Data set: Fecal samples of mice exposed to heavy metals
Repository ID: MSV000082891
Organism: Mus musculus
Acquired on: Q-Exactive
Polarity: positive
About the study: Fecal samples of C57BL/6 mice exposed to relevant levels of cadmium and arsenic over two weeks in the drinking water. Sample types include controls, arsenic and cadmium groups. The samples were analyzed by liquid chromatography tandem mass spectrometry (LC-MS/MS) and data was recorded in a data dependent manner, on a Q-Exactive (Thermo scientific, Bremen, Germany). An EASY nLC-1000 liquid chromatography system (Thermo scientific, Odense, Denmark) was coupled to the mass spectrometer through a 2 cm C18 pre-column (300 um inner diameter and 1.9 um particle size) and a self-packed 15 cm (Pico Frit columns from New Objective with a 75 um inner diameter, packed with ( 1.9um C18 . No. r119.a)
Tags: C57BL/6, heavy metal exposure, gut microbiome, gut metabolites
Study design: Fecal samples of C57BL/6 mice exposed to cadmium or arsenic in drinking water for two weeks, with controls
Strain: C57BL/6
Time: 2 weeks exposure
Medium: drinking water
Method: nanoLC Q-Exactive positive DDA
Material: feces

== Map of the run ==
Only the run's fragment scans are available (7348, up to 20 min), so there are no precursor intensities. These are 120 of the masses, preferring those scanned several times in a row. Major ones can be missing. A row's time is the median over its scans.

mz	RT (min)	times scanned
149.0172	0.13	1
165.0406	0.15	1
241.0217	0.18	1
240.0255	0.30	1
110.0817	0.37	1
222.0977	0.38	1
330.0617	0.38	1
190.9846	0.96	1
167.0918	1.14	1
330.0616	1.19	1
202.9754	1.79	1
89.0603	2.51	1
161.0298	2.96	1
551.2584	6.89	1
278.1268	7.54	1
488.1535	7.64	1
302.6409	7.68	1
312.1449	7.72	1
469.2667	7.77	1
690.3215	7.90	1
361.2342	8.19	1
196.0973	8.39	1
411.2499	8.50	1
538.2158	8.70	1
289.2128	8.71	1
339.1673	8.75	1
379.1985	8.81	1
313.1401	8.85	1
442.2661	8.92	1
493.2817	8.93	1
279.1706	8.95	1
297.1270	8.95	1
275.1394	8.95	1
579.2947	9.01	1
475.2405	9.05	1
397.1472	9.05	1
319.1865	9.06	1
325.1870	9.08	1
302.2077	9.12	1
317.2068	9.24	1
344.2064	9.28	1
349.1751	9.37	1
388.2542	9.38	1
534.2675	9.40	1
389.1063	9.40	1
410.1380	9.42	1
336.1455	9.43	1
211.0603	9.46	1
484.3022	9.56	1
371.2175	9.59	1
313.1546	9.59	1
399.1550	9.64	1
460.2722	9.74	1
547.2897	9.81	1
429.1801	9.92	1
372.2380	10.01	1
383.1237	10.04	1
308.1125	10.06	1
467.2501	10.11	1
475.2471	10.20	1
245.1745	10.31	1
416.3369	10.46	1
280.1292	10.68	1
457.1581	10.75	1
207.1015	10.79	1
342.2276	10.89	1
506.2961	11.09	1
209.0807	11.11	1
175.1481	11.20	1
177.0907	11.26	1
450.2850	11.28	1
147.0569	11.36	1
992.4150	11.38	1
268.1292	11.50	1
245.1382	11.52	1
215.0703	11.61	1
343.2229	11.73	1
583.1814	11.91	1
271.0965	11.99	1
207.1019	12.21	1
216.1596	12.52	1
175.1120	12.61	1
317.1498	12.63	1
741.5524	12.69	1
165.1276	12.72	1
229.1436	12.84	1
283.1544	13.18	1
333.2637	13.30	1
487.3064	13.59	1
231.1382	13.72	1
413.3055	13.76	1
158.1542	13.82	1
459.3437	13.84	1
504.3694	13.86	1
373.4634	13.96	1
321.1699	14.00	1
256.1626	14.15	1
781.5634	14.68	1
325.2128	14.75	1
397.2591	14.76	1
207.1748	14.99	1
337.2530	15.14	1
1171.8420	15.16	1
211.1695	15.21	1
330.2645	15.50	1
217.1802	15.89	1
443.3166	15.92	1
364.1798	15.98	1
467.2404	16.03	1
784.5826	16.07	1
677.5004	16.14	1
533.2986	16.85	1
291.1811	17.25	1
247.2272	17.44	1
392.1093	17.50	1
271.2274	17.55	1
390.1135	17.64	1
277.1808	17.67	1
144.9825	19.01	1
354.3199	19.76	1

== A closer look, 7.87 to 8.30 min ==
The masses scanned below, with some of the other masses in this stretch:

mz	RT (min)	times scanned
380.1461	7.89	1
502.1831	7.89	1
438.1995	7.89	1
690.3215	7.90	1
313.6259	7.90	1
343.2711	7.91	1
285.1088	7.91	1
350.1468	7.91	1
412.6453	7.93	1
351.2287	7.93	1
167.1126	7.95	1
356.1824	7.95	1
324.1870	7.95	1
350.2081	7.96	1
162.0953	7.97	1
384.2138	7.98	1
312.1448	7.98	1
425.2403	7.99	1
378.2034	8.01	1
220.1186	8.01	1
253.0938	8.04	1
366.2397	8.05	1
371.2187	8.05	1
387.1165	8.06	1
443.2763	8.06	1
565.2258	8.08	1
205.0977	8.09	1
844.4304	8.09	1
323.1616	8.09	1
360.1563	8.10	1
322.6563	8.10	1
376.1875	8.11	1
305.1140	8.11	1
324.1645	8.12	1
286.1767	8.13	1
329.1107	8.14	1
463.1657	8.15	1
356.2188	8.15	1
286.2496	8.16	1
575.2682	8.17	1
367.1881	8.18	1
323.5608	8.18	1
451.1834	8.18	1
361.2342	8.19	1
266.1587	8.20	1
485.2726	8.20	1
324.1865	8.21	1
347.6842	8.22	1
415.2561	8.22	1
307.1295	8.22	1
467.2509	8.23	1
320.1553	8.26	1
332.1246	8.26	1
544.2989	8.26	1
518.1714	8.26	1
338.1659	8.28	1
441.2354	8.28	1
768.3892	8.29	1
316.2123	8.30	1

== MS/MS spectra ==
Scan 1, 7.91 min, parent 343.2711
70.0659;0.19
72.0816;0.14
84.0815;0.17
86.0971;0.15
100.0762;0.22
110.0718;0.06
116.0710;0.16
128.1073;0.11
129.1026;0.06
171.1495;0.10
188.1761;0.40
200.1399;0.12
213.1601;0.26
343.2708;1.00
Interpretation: Assigned ions: 213.1601 C11H21N2O2+, 188.1761 C9H22N3O+. C17H35N4O3+; most likely C17H34N4O3 as [M+H]+. No structure assigned. (p = 0.77)

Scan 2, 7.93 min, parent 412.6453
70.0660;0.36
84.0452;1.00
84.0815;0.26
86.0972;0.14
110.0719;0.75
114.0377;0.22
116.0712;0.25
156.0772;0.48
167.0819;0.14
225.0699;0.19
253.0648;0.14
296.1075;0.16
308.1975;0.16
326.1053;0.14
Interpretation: By mass alone: 156.0772 C6H10N3O2+, 116.0712 C5H10NO2+, 84.0815 C5H10N+, 84.0452 C4H6NO+, 70.0660 C4H8N+. Often a marker: 84.0815 (lysine or pipecolate immonium), 84.0452 (glutamate or glutamine fragment), 70.0660 (proline immonium); isomers are possible. Formula: undetermined. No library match.

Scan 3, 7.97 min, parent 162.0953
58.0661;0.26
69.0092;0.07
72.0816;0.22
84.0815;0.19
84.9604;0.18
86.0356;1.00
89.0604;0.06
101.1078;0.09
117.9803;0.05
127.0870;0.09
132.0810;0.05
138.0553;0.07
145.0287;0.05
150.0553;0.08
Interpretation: By mass alone: 101.1078 C5H13N2+, 84.0815 C5H10N+, 72.0816 C4H10N+, 58.0661 C3H8N+. Often a marker: 84.0815 (lysine or pipecolate immonium); isomers are possible. Formula: undetermined. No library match.

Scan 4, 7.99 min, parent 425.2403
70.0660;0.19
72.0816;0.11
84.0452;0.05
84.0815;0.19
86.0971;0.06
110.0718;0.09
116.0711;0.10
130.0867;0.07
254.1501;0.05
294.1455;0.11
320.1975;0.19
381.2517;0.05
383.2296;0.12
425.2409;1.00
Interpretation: Losses from the precursor: C2H2O to 383.2296, CO2 to 381.2517. Assigned product ions: 383.2296 C18H31N4O5+, 320.1975 C17H26N3O3+, 84.0815 C5H10N+, 70.0660 C4H8N+. Ion formula probably C20H33N4O6+. (p = 0.61)

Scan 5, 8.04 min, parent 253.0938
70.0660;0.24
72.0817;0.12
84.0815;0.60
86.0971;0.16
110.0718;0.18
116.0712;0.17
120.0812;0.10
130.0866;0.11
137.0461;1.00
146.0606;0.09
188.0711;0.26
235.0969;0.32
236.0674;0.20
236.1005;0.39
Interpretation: Losses from the precursor: NH3 to 236.0674. Fragment formulas: 236.0674 C10H10N3O4+, 137.0461 C5H5N4O+, 116.0712 C5H10NO2+, 110.0718 C5H8N3+, 84.0815 C5H10N+, 70.0660 C4H8N+. C10H13N4O4+; most likely C10H12N4O4 as [M+H]+. No structure assigned. (p = 0.76).
Candidates for C10H12N4O4 [M+H]+, with the chance of each:
  Deoxyinosine, O=c1[nH]cnc2c1ncn2C1CC(O)C(CO)O1 (7%)
  O=c1[nH]cnc2c1ncn2C1OC(CO)CC1O (3%)
  none of these (90%)

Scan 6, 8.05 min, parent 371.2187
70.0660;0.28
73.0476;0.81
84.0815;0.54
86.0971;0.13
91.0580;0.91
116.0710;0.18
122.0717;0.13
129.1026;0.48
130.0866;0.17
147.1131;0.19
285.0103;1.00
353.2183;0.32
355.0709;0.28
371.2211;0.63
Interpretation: Likely siloxane background ion. (p = 0.95)

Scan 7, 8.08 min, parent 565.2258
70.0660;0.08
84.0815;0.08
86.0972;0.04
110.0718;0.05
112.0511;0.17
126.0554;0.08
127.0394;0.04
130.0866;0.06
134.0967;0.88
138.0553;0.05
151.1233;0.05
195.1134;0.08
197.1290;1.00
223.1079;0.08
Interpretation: By mass alone: 151.1233 C9H15N2+, 134.0967 C9H12N+, 84.0815 C5H10N+, 70.0660 C4H8N+. Formula: undetermined. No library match.

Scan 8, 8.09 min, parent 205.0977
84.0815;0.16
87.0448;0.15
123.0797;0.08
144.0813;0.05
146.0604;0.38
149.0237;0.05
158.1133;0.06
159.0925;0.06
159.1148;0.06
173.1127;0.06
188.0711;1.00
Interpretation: Fragment formulas: 188.0711 C11H10NO2+, 159.0925 C10H11N2+, 146.0604 C9H8NO+, 144.0813 C10H10N+, 87.0448 C4H7O2+, 84.0815 C5H10N+. Composition C11H13N2O2+; not identified further. (p = 1.00)

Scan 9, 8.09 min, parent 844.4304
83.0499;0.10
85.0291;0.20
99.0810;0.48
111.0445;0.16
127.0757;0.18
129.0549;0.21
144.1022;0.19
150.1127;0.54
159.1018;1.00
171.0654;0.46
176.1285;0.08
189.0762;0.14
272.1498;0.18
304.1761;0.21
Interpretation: By mass alone: 150.1127 C6H16NO3+, 99.0810 C6H11O+, 85.0291 C4H5O2+, 83.0499 C5H7O+. Formula: undetermined. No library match.

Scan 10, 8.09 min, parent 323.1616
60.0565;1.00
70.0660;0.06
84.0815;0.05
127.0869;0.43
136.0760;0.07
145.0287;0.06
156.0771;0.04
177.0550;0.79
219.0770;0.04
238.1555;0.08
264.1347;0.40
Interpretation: Fragments: 177.0550 C10H9O3+, 136.0760 C8H10NO+, 127.0869 C6H11N2O+, 70.0660 C4H8N+. C16H23N2O5+; most likely C16H22N2O5 as [M+H]+. No structure assigned. (p = 0.92)

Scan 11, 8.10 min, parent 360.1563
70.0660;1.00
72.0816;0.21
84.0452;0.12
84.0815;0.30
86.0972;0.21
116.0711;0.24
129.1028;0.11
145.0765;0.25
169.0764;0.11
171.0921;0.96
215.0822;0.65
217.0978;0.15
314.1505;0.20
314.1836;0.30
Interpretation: Assigned ions: 215.0822 C12H11N2O2+, 171.0921 C11H11N2+, 145.0765 C9H9N2+, 116.0711 C5H10NO2+, 84.0815 C5H10N+, 70.0660 C4H8N+. C18H22N3O5+; most likely C18H21N3O5 as [M+H]+. No structure assigned. (p = 0.90).
Candidates for C18H21N3O5 [M+H]+, with the chance of each:
  CC(C)C(NC(=O)C1Cc2c([nH]c3ccccc23)C(C(=O)O)N1)C(=O)O (in silico) (10%)
  none of these (90%)

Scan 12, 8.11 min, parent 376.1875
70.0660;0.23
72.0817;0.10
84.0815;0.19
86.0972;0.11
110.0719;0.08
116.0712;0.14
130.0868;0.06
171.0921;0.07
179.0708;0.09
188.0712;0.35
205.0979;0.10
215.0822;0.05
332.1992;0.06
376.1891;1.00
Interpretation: Losses from the precursor: CO2 to 332.1992. Assigned product ions: 188.0712 C11H10NO2+, 116.0712 C5H10NO2+, 84.0815 C5H10N+, 70.0660 C4H8N+. C19H26N3O5+; most likely C19H25N3O5 as [M+H]+. No structure assigned. (p = 0.75)

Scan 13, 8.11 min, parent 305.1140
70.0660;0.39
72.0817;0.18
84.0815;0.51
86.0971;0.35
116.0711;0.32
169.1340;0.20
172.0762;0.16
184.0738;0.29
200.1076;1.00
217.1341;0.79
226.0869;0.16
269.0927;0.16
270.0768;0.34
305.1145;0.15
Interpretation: Assigned product ions: 270.0768 C15H12NO4+, 217.1341 C13H17N2O+, 200.1076 C13H14NO+, 86.0971 C5H12N+, 84.0815 C5H10N+, 70.0660 C4H8N+. Ion formula probably C15H17N2O5+. (p = 0.59)

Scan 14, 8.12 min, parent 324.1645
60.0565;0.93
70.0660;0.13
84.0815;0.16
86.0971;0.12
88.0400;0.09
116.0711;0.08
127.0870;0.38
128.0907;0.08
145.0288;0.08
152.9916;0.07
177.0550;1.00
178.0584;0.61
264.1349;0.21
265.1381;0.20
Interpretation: C16H23N2O5+; most likely C16H22N2O5 as [M+H]+. No structure assigned. What was isolated is the M+1 isotope of that ion. (p = 0.78)

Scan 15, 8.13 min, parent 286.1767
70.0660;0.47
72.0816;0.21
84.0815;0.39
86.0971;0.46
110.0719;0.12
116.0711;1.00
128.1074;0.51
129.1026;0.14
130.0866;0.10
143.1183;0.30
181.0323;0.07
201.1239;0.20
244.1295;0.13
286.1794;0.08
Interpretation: Assigned product ions: 128.1074 C7H14NO+, 116.0711 C5H10NO2+. C13H24N3O4+; most likely C13H23N3O4 as [M+H]+. No structure assigned. (p = 0.96). Likely class: Carboxylic acids and derivatives.
Candidates for C13H23N3O4 [M+H]+, with the chance of each:
  Gly-Ile-Pro, CCC(C)C(NC(=O)CN)C(=O)N1CCCC1C(=O)O (33%)
  CC(C)CC(N)C(=O)NCC(=O)N1CCCC1C(=O)O (4%)
  Gly-Leu-Pro, CC(C)CC(NC(=O)CN)C(=O)N1CCCC1C(=O)O (4%)
  none of these (59%)

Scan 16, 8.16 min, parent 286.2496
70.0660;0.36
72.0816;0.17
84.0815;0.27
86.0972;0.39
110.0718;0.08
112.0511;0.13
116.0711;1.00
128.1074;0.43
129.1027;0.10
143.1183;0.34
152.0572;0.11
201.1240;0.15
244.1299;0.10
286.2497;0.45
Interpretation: Tentative formulas, best first: C15H32N3O2+, score 0.86. If right, neutral C15H31N3O2, [M+H]+. If C15H32N3O2+: peaks explained: 143.1183 C7H15N2O+, 128.1074 C7H14NO+, 116.0711 C5H10NO2+, 86.0972 C5H12N+, 84.0815 C5H10N+, 70.0660 C4H8N+. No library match.

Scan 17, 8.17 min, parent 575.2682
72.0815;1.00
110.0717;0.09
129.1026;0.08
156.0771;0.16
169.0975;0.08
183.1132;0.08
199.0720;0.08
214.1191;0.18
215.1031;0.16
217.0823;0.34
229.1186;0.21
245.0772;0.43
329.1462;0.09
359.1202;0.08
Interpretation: Fragments: 245.0772 C9H13N2O6+, 217.0823 C8H13N2O5+, 72.0815 C4H10N+. Ion formula probably C23H39N6O11+. (p = 0.63)

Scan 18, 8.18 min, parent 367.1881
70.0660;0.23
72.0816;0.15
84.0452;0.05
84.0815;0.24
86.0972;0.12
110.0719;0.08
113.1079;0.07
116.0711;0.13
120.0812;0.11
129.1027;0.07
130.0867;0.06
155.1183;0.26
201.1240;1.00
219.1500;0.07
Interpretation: By mass alone: 116.0711 C5H10NO2+, 86.0972 C5H12N+, 84.0815 C5H10N+, 72.0816 C4H10N+, 70.0660 C4H8N+. Often a marker: 84.0815 (lysine or pipecolate immonium), 70.0660 (proline immonium); isomers are possible. Tentative formulas, best first: C19H23N6O2+, score 0.21. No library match.

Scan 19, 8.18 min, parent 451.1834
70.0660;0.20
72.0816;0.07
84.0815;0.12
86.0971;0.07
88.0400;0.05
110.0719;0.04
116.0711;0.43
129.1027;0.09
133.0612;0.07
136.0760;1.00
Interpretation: C20H27N4O8+; most likely C20H26N4O8 as [M+H]+. No structure assigned. (p = 0.86)

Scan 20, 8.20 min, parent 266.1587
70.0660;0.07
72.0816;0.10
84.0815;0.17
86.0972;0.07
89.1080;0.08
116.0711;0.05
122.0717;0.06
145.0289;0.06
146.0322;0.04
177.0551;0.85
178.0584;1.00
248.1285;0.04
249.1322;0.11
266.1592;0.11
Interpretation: Losses from the precursor: NH3 to 249.1322. By mass alone: 89.1080 C4H13N2+, 86.0972 C5H12N+, 84.0815 C5H10N+, 72.0816 C4H10N+, 70.0660 C4H8N+. Often a marker: 84.0815 (lysine or pipecolate immonium); isomers are possible. Formula: undetermined. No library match.

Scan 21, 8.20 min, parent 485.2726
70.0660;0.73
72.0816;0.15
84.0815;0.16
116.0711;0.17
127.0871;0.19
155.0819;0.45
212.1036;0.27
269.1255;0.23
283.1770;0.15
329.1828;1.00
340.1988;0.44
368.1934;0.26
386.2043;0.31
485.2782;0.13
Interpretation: Assigned ions: 386.2043 C16H28N5O6+, 340.1988 C15H26N5O4+, 329.1828 C14H25N4O5+, 212.1036 C9H14N3O3+, 155.0819 C7H11N2O2+, 70.0660 C4H8N+. C21H37N6O7+; most likely C21H36N6O7 as [M+H]+. No structure assigned. (p = 0.96)

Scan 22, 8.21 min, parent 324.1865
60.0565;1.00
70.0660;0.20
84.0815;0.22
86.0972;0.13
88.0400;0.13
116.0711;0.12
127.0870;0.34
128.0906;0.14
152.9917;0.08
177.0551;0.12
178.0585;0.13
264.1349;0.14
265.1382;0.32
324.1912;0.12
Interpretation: By mass alone: 116.0711 C5H10NO2+, 88.0400 C3H6NO2+, 86.0972 C5H12N+, 84.0815 C5H10N+, 70.0660 C4H8N+. Often a marker: 84.0815 (lysine or pipecolate immonium), 70.0660 (proline immonium); isomers are possible. Formula: undetermined. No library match.

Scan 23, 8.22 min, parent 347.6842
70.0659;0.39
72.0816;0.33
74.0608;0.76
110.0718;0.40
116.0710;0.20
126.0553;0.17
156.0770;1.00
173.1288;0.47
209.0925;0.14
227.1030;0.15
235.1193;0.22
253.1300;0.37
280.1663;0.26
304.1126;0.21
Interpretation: By mass alone: 116.0710 C5H10NO2+, 74.0608 C3H8NO+, 72.0816 C4H10N+, 70.0659 C4H8N+. Often a marker: 70.0659 (proline immonium); isomers are possible. Formula: undetermined. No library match.

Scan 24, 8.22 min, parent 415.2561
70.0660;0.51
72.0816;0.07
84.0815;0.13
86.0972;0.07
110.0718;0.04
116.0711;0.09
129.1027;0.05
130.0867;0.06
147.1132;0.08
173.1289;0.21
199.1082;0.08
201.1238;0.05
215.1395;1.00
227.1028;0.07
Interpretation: C19H35N4O6+; most likely C19H34N4O6 as [M+H]+. No structure assigned. (p = 0.96). Likely class: Polypeptides.
Candidates for C19H34N4O6 [M+H]+, with the chance of each:
  CCC(C)C(NC(=O)C(N)CO)C(=O)N1CCCC1C(=O)NC(C(=O)O)C(C)C (in silico) (8%)
  CC(C)CC(NC(=O)C(N)CO)C(=O)N1CCCC1C(=O)NC(C(=O)O)C(C)C (in silico) (4%)
  none of these (88%)

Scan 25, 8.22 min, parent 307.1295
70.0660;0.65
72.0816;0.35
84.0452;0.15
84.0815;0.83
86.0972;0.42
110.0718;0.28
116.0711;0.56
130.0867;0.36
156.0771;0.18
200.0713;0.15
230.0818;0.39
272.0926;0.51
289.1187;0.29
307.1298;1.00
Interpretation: Losses from the precursor: H2O to 289.1187, H2O + NH3 to 272.0926. Ion formula probably C15H19N2O5+. A better scan would help confirm this. (p = 0.56)

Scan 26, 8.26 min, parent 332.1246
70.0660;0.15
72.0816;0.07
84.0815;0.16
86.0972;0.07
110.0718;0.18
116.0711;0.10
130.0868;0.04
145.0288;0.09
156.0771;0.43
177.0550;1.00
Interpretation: Fragment formulas: 177.0550 C10H9O3+, 156.0771 C6H10N3O2+, 110.0718 C5H8N3+. C16H18N3O5+; most likely C16H17N3O5 as [M+H]+. No structure assigned. (p = 0.91). Likely class: Carboxylic acids and derivatives.
Candidates for C16H17N3O5 [M+H]+, with the chance of each:
  COc1cc(C=CC(=O)NC(Cc2cnc[nH]2)C(=O)O)ccc1O (in silico) (18%)
  none of these (82%)

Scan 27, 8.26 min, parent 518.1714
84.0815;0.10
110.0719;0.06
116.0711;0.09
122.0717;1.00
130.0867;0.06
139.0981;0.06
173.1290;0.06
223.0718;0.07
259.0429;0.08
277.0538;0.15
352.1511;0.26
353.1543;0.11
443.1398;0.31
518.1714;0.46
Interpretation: Losses from the precursor: C2H5NO2 to 443.1398. Peaks explained: 443.1398 C21H23N4O5S+, 259.0429 C14H11O3S+, 223.0718 C10H11N2O4+, 122.0717 C6H8N3+, 116.0711 C5H10NO2+, 84.0815 C5H10N+. Ion formula probably C23H28N5O7S+. (p = 0.57)

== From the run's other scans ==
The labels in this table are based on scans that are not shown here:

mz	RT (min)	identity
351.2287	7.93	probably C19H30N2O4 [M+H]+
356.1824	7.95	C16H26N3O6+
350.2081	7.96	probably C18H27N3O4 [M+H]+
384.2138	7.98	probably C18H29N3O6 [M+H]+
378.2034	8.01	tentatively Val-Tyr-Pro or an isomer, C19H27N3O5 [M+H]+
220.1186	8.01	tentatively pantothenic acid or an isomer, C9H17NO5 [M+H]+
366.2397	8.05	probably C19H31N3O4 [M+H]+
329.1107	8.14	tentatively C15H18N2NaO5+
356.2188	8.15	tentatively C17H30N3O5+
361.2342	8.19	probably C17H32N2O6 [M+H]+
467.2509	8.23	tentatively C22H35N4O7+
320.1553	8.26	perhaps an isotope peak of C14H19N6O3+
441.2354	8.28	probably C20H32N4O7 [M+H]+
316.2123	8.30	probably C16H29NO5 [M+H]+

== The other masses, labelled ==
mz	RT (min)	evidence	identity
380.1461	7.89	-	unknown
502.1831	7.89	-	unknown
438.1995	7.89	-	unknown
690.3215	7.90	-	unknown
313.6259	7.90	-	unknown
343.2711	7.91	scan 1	probably C17H34N4O3 [M+H]+
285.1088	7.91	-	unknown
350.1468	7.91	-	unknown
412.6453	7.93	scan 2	unknown
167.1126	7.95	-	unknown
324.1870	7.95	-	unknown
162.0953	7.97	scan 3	unknown
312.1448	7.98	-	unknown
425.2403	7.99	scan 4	tentatively C20H33N4O6+
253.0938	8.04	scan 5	probably C10H12N4O4 [M+H]+
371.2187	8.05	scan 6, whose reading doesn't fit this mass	unknown
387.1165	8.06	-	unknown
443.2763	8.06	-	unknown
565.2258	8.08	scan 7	unknown
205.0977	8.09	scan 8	C11H13N2O2+
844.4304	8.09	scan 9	unknown
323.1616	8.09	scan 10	probably C16H22N2O5 [M+H]+
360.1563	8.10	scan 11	probably C18H21N3O5 [M+H]+
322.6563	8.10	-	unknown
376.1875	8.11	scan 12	probably C19H25N3O5 [M+H]+
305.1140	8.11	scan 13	tentatively C15H17N2O5+
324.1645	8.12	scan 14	perhaps an isotope peak of C16H23N2O5+
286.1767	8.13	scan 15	probably C13H23N3O4 [M+H]+
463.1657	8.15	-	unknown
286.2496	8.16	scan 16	unknown
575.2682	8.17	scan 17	tentatively C23H39N6O11+
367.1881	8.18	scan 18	unknown
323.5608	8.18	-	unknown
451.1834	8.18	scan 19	probably C20H26N4O8 [M+H]+
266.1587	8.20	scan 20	unknown
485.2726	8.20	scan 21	probably C21H36N6O7 [M+H]+
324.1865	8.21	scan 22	unknown
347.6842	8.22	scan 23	unknown
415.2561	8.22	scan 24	probably C19H34N4O6 [M+H]+
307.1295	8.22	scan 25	tentatively C15H19N2O5+
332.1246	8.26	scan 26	probably C16H17N3O5 [M+H]+
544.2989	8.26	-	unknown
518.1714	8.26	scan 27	tentatively C23H28N5O7S+
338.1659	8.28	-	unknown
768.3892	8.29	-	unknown